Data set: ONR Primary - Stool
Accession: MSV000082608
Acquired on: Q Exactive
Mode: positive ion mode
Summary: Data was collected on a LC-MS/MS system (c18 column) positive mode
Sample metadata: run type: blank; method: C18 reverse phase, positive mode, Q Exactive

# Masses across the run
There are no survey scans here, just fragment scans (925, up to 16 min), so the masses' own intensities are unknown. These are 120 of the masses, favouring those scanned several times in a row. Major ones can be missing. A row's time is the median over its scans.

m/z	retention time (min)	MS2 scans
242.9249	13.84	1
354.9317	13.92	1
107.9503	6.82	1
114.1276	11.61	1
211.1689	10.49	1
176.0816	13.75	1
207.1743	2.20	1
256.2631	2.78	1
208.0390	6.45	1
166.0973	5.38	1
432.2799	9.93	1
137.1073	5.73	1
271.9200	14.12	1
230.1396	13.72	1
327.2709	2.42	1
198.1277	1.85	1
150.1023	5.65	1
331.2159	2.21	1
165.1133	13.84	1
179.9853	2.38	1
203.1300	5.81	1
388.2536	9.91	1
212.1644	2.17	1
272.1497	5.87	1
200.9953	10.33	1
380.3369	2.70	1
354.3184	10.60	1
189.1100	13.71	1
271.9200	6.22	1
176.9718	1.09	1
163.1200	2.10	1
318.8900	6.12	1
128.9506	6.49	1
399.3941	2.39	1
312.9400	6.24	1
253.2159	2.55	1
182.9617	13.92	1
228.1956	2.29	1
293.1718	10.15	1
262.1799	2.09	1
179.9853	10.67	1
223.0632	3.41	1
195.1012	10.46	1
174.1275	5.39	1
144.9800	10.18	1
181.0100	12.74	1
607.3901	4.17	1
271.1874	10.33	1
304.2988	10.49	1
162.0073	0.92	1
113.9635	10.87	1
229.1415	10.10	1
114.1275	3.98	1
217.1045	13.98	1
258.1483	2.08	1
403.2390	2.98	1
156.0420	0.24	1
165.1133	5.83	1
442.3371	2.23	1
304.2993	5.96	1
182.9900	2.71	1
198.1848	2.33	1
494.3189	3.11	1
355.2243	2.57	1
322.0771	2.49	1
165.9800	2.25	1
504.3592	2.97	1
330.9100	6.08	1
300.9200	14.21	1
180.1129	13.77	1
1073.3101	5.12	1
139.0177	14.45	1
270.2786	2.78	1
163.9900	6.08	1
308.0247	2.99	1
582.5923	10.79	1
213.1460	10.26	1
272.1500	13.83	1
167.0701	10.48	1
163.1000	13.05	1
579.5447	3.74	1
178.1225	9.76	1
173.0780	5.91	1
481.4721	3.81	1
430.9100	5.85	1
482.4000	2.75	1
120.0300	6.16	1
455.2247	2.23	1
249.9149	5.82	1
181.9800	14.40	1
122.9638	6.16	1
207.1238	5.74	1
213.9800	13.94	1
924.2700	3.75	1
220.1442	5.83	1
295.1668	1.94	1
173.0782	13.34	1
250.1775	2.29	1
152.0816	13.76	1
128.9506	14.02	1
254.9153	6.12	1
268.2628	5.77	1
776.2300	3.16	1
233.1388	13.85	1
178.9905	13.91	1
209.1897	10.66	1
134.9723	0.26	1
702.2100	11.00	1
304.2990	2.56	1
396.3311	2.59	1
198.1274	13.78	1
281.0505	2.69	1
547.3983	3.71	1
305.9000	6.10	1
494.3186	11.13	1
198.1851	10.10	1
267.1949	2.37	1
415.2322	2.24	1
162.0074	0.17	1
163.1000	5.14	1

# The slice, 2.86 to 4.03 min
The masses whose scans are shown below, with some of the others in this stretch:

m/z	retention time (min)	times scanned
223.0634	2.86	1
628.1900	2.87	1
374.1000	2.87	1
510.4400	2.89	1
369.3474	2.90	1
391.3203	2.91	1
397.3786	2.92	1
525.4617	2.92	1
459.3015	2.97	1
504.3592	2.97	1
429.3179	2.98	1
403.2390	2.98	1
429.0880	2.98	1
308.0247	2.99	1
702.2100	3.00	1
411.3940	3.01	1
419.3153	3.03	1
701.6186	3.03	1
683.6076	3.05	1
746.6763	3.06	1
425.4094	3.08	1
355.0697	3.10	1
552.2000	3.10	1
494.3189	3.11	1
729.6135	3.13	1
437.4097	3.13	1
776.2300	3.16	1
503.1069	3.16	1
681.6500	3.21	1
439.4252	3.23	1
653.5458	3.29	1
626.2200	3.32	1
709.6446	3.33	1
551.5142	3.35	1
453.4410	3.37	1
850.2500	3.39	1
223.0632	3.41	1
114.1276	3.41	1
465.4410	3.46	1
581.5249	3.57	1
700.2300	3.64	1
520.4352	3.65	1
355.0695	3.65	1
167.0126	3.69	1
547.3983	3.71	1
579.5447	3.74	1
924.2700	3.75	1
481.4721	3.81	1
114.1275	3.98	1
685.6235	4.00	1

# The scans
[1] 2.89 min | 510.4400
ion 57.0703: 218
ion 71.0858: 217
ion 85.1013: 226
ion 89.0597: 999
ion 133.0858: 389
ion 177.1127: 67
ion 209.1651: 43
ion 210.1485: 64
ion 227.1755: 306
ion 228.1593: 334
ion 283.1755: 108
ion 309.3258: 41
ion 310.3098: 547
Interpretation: No annotation.

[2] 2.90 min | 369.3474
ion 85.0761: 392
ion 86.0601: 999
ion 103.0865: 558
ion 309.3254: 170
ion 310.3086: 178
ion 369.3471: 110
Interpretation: Assigned product ions: 103.0865 C4H11N2O+, 86.0601 C4H8NO+, 85.0761 C4H9N2+. Likely formula C22H44N2O2 ([M+H]+, ion C22H45N2O2+). Estimated probability 0.98.
Candidates for C22H44N2O2 [M+H]+, with the chance of each: CCCCCCCCCCCCCCCCCC(=O)NCCNC(C)=O (in silico), p=0.17 | other, p=0.83

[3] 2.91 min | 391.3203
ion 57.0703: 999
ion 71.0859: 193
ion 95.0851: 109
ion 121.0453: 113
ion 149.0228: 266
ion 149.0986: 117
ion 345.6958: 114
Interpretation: Tentative formulas, best first: C25H43O3+ 0.83. Under C25H43O3+: peaks explained: 95.0851 C7H11+, 71.0859 C5H11+, 57.0703 C4H9+.

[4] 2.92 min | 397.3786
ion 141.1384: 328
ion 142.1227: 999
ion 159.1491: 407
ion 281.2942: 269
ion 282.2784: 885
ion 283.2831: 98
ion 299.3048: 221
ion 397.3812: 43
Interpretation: Fragments: 282.2784 C18H36NO+, 142.1227 C8H16NO+. Likely formula C24H48N2O2 ([M+H]+, ion C24H49N2O2+). Estimated probability 0.99. Likely class: Fatty Acyls.
Candidates for C24H48N2O2 [M+H]+, with the chance of each: CCCCCCCCCCCCCCCC(=O)NCCNC(=O)CCCCC (in silico), p=0.13 | other, p=0.87

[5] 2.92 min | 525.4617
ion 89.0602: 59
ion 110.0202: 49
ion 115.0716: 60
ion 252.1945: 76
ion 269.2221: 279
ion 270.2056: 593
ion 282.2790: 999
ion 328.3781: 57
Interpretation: Peaks explained: 282.2790 C18H36NO+, 270.2056 C15H28NO3+, 269.2221 C15H29N2O2+, 252.1945 C15H26NO2+. Tentative composition C31H61N2O4+. Estimated probability 0.51.

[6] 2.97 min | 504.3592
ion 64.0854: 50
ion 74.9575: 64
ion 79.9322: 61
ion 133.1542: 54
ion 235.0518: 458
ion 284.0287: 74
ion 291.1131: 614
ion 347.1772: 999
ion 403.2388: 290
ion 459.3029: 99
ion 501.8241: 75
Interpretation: Tentative formulas, best first: C30H51NO3P+ 0.19.

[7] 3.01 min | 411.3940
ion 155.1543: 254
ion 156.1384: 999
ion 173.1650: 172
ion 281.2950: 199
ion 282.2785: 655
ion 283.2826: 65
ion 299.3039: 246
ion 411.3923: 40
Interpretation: Fragment formulas: 282.2785 C18H36NO+, 281.2950 C18H37N2+, 173.1650 C9H21N2O+, 156.1384 C9H18NO+, 155.1543 C9H19N2+. Likely formula C25H50N2O2 ([M+H]+, ion C25H51N2O2+). Estimated probability 0.99. Likely class: Fatty Acyls.
Candidates for C25H50N2O2 [M+H]+, with the chance of each: CCCCCCCCCCCCCCCC(=O)NCCNC(=O)CCCCCC (in silico), p=0.13 | other, p=0.87

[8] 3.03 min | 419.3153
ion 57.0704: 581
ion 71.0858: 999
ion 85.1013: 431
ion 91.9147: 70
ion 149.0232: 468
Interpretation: Assigned product ions: 149.0232 C8H5O3+, 71.0858 C5H11+, 57.0704 C4H9+. Likely formula C26H42O4 ([M+H]+, ion C26H43O4+). Estimated probability 0.97. Likely class: Benzene and substituted derivatives.

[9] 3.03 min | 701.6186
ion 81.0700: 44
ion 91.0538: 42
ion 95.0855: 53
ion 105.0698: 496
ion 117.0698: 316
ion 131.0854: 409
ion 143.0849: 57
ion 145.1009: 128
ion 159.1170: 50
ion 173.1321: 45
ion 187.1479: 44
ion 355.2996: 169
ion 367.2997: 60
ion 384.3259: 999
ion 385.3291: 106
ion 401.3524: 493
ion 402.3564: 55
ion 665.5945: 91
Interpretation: Fragment formulas: 401.3524 C26H45N2O+, 384.3259 C26H42NO+, 355.2996 C25H39O+, 131.0854 C10H11+, 117.0698 C9H9+, 105.0698 C8H9+. [M+H]+ of C44H80N2O4; a weak lead is CCCCCCC(O)CCCCCCCCCCC(=O)NCc1cccc(CNC(=O)CCCCCCCCCCC(O)CCCCCC)c1 or something close to it. Estimated probability 0.53. Likely class: Fatty Acyls.

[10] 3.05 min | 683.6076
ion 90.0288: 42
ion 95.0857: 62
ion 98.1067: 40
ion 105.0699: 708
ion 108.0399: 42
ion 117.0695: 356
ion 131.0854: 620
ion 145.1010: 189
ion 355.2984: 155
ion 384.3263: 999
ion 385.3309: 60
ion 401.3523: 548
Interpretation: Comes out with scan 9, and together they fit one molecule, C44H80N2O4, as [M+H]+ there and [M+H-H2O]+ here. Going by this scan only: Tentative formulas, best first: C44H79N2O3+ 0.70. If right, neutral C44H78N2O3, [M+H]+. Under C44H79N2O3+: assigned product ions: 384.3263 C26H42NO+, 131.0854 C10H11+, 105.0699 C8H9+.

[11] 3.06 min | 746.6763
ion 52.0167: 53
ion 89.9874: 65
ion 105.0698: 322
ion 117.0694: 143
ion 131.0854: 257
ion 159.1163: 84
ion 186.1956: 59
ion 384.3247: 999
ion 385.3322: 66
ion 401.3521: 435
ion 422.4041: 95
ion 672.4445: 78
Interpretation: Tentative formulas, best first: C46H88N3O4+ 0.54. Under C46H88N3O4+: peaks explained: 401.3521 C26H45N2O+, 384.3247 C26H42NO+.

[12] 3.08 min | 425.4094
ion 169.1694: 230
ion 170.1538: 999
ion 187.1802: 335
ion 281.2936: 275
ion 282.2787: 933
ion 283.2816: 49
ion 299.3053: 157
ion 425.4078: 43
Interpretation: Assigned product ions: 282.2787 C18H36NO+, 187.1802 C10H23N2O+, 170.1538 C10H20NO+, 169.1694 C10H21N2+. Likely formula C26H52N2O2 ([M+H]+, ion C26H53N2O2+). Estimated probability 0.99.
Candidates for C26H52N2O2 [M+H]+, with the chance of each: CCCCCCCCCCCCCCCC(=O)NCCNC(=O)CCCCCCC (in silico), p=0.20 | other, p=0.80

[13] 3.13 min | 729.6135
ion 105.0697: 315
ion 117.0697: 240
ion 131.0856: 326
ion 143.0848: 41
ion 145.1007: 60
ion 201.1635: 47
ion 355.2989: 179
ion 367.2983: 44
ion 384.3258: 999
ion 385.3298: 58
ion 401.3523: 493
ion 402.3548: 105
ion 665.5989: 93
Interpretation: Tentative formulas, best first: C45H81N2O5+ 0.23.

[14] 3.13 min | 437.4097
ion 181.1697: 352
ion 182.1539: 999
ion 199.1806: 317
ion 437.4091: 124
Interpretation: Tentative formulas, best first: C27H53N2O2+ 0.83. If right, neutral C27H52N2O2, [M+H]+. Under C27H53N2O2+: peaks explained: 199.1806 C11H23N2O+, 182.1539 C11H20NO+, 181.1697 C11H21N2+.

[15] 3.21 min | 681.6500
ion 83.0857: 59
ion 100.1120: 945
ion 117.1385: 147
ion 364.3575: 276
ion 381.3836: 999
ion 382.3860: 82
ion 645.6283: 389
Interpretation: Peaks explained: 645.6283 C42H81N2O2+, 381.3836 C24H49N2O+, 364.3575 C24H46NO+, 117.1385 C6H17N2+, 100.1120 C6H14N+, 83.0857 C6H11+. Ion formula C42H85N2O4+; adduct and structure open. Estimated probability 1.00. Likely class: Fatty Acyls.

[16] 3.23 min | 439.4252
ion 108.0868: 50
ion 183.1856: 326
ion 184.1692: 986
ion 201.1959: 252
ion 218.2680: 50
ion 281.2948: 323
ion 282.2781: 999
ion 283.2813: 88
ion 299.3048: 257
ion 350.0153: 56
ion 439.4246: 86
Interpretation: Fragments: 282.2781 C18H36NO+, 184.1692 C11H22NO+. Likely formula C27H54N2O2 ([M+H]+, ion C27H55N2O2+). Estimated probability 0.99. Likely class: Fatty Acyls.
Candidates for C27H54N2O2 [M+H]+, with the chance of each: CCCCCCCCCCCCCCCC(=O)NCCNC(=O)CCCCCCCC (in silico), p=0.17 | other, p=0.83

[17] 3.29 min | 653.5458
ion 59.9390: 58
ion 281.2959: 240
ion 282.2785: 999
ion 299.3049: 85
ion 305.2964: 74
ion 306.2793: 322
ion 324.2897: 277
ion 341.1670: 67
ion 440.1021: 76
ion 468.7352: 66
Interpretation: Likely formula C38H72N2O6 ([M+H]+, ion C38H73N2O6+). Estimated probability 0.74.

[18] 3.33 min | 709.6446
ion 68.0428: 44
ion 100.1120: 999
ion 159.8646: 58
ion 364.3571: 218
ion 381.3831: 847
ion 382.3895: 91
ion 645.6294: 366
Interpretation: Peaks explained: 645.6294 C42H81N2O2+, 381.3831 C24H49N2O+, 100.1120 C6H14N+. Tentative composition C43H85N2O5+. Estimated probability 0.82.

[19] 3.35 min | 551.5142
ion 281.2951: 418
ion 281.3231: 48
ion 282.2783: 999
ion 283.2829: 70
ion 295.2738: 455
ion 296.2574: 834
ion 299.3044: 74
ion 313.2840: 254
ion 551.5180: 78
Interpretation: Tentative composition C34H67N2O3+. Estimated probability 0.84.

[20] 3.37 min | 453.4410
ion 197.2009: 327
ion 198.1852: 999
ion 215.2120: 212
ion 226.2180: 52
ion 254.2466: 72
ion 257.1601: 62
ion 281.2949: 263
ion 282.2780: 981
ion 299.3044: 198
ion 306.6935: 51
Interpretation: Assigned product ions: 282.2780 C18H36NO+, 198.1852 C12H24NO+. Likely formula C28H56N2O2 ([M+H]+, ion C28H57N2O2+). Estimated probability 0.98.
Candidates for C28H56N2O2 [M+H]+, with the chance of each: CCCCCCCCCCCCCCCC(=O)NCCNC(=O)CCCCCCCCC (in silico), p=0.21 | other, p=0.79

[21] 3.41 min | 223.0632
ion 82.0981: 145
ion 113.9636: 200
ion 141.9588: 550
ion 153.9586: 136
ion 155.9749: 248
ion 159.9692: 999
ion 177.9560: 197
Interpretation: Reads as inorganic or metal-containing ion. Estimated probability 0.80.

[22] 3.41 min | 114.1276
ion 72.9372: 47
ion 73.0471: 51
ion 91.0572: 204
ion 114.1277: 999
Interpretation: Ion formula C7H16N+; adduct and structure open.

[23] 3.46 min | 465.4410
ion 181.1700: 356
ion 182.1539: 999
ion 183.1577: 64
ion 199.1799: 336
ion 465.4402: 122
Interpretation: Tentative formulas, best first: C29H57N2O2+ 0.86. If right, neutral C29H56N2O2, [M+H]+. Under C29H57N2O2+: fragment formulas: 199.1799 C11H23N2O+, 182.1539 C11H20NO+, 181.1700 C11H21N2+.

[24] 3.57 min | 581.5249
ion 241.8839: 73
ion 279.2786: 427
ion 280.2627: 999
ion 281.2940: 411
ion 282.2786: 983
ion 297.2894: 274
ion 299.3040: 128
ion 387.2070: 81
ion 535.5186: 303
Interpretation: Peaks explained: 535.5186 C34H67N2O2+, 297.2894 C18H37N2O+, 282.2786 C18H36NO+, 281.2940 C18H37N2+, 280.2627 C18H34NO+, 279.2786 C18H35N2+. Tentative composition C35H69N2O4+. Estimated probability 0.72.

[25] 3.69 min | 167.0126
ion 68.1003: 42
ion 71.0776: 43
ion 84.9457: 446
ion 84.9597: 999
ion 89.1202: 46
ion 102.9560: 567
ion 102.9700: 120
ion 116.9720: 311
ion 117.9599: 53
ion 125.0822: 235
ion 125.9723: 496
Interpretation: Reads as inorganic or metal-containing ion. Estimated probability 0.80.

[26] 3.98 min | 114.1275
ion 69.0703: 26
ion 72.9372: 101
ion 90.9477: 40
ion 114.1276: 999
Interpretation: Ion formula C7H16N+; adduct and structure open.

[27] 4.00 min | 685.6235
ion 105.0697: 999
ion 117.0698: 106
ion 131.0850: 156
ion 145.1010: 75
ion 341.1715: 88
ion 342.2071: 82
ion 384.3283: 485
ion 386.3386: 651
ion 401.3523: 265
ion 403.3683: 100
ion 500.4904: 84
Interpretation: Peaks explained: 401.3523 C26H45N2O+, 105.0697 C8H9+. Likely formula C44H80N2O3 ([M+H]+, ion C44H81N2O3+). Estimated probability 0.83. Likely class: Fatty Acyls.

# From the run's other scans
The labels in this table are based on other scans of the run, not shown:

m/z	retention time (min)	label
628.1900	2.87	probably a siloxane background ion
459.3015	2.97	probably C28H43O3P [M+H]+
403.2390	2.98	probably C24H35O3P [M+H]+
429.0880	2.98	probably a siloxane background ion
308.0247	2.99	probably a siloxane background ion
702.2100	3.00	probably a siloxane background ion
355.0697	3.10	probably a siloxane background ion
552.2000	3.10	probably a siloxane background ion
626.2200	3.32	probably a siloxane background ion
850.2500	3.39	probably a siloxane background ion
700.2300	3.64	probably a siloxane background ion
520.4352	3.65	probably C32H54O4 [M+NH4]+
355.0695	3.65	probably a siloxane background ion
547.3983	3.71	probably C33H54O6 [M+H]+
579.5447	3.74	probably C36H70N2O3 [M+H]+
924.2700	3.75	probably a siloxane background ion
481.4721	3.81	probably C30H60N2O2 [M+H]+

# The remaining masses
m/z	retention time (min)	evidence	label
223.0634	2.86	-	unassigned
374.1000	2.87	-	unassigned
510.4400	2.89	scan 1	unassigned
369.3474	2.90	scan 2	probably C22H44N2O2 [M+H]+
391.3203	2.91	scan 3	unassigned
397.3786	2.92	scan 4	probably C24H48N2O2 [M+H]+
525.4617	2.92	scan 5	tentatively C31H61N2O4+
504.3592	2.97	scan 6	unassigned
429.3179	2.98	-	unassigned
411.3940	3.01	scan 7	probably C25H50N2O2 [M+H]+
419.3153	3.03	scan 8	probably C26H42O4 [M+H]+
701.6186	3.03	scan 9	tentatively CCCCCCC(O)CCCCCCCCCCC(=O)NCc1cccc(CNC(=O)CCCCCCCCCCC(O)CCCCCC)c1 or an isomer, C44H80N2O4 [M+H]+, usually a lab contaminant
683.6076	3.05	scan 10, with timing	probably [M+H-H2O]+ of the molecule that gives 701.6186 (C44H80N2O4), usually a lab contaminant
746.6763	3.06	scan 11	unassigned
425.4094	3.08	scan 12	probably C26H52N2O2 [M+H]+
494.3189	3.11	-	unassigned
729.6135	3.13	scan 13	unassigned
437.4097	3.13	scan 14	unassigned
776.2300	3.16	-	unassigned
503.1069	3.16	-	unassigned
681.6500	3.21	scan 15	C42H85N2O4+
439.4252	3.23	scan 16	probably C27H54N2O2 [M+H]+
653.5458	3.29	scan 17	probably C38H72N2O6 [M+H]+
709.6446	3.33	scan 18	tentatively C43H85N2O5+
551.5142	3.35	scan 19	tentatively C34H67N2O3+
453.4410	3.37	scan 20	probably C28H56N2O2 [M+H]+
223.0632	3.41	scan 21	probably an inorganic or metal-containing ion
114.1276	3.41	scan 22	probably C7H16N+
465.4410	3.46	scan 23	unassigned
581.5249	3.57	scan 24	tentatively C35H69N2O4+
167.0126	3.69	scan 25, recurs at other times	probably an inorganic or metal-containing ion (perhaps background, or a peak's tail)
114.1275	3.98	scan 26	probably C7H16N+
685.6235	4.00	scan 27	probably C44H80N2O3 [M+H]+

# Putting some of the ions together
- At 3.03 min, 2 masses probably come from one molecule, tentatively CCCCCCC(O)CCCCCCCCCCC(=O)NCc1cccc(CNC(=O)CCCCCCCCCCC(O)CCCCCC)c1 or an isomer (C44H80N2O4), usually a lab contaminant: 701.6186 [M+H]+ and 683.6076 [M+H-H2O]+.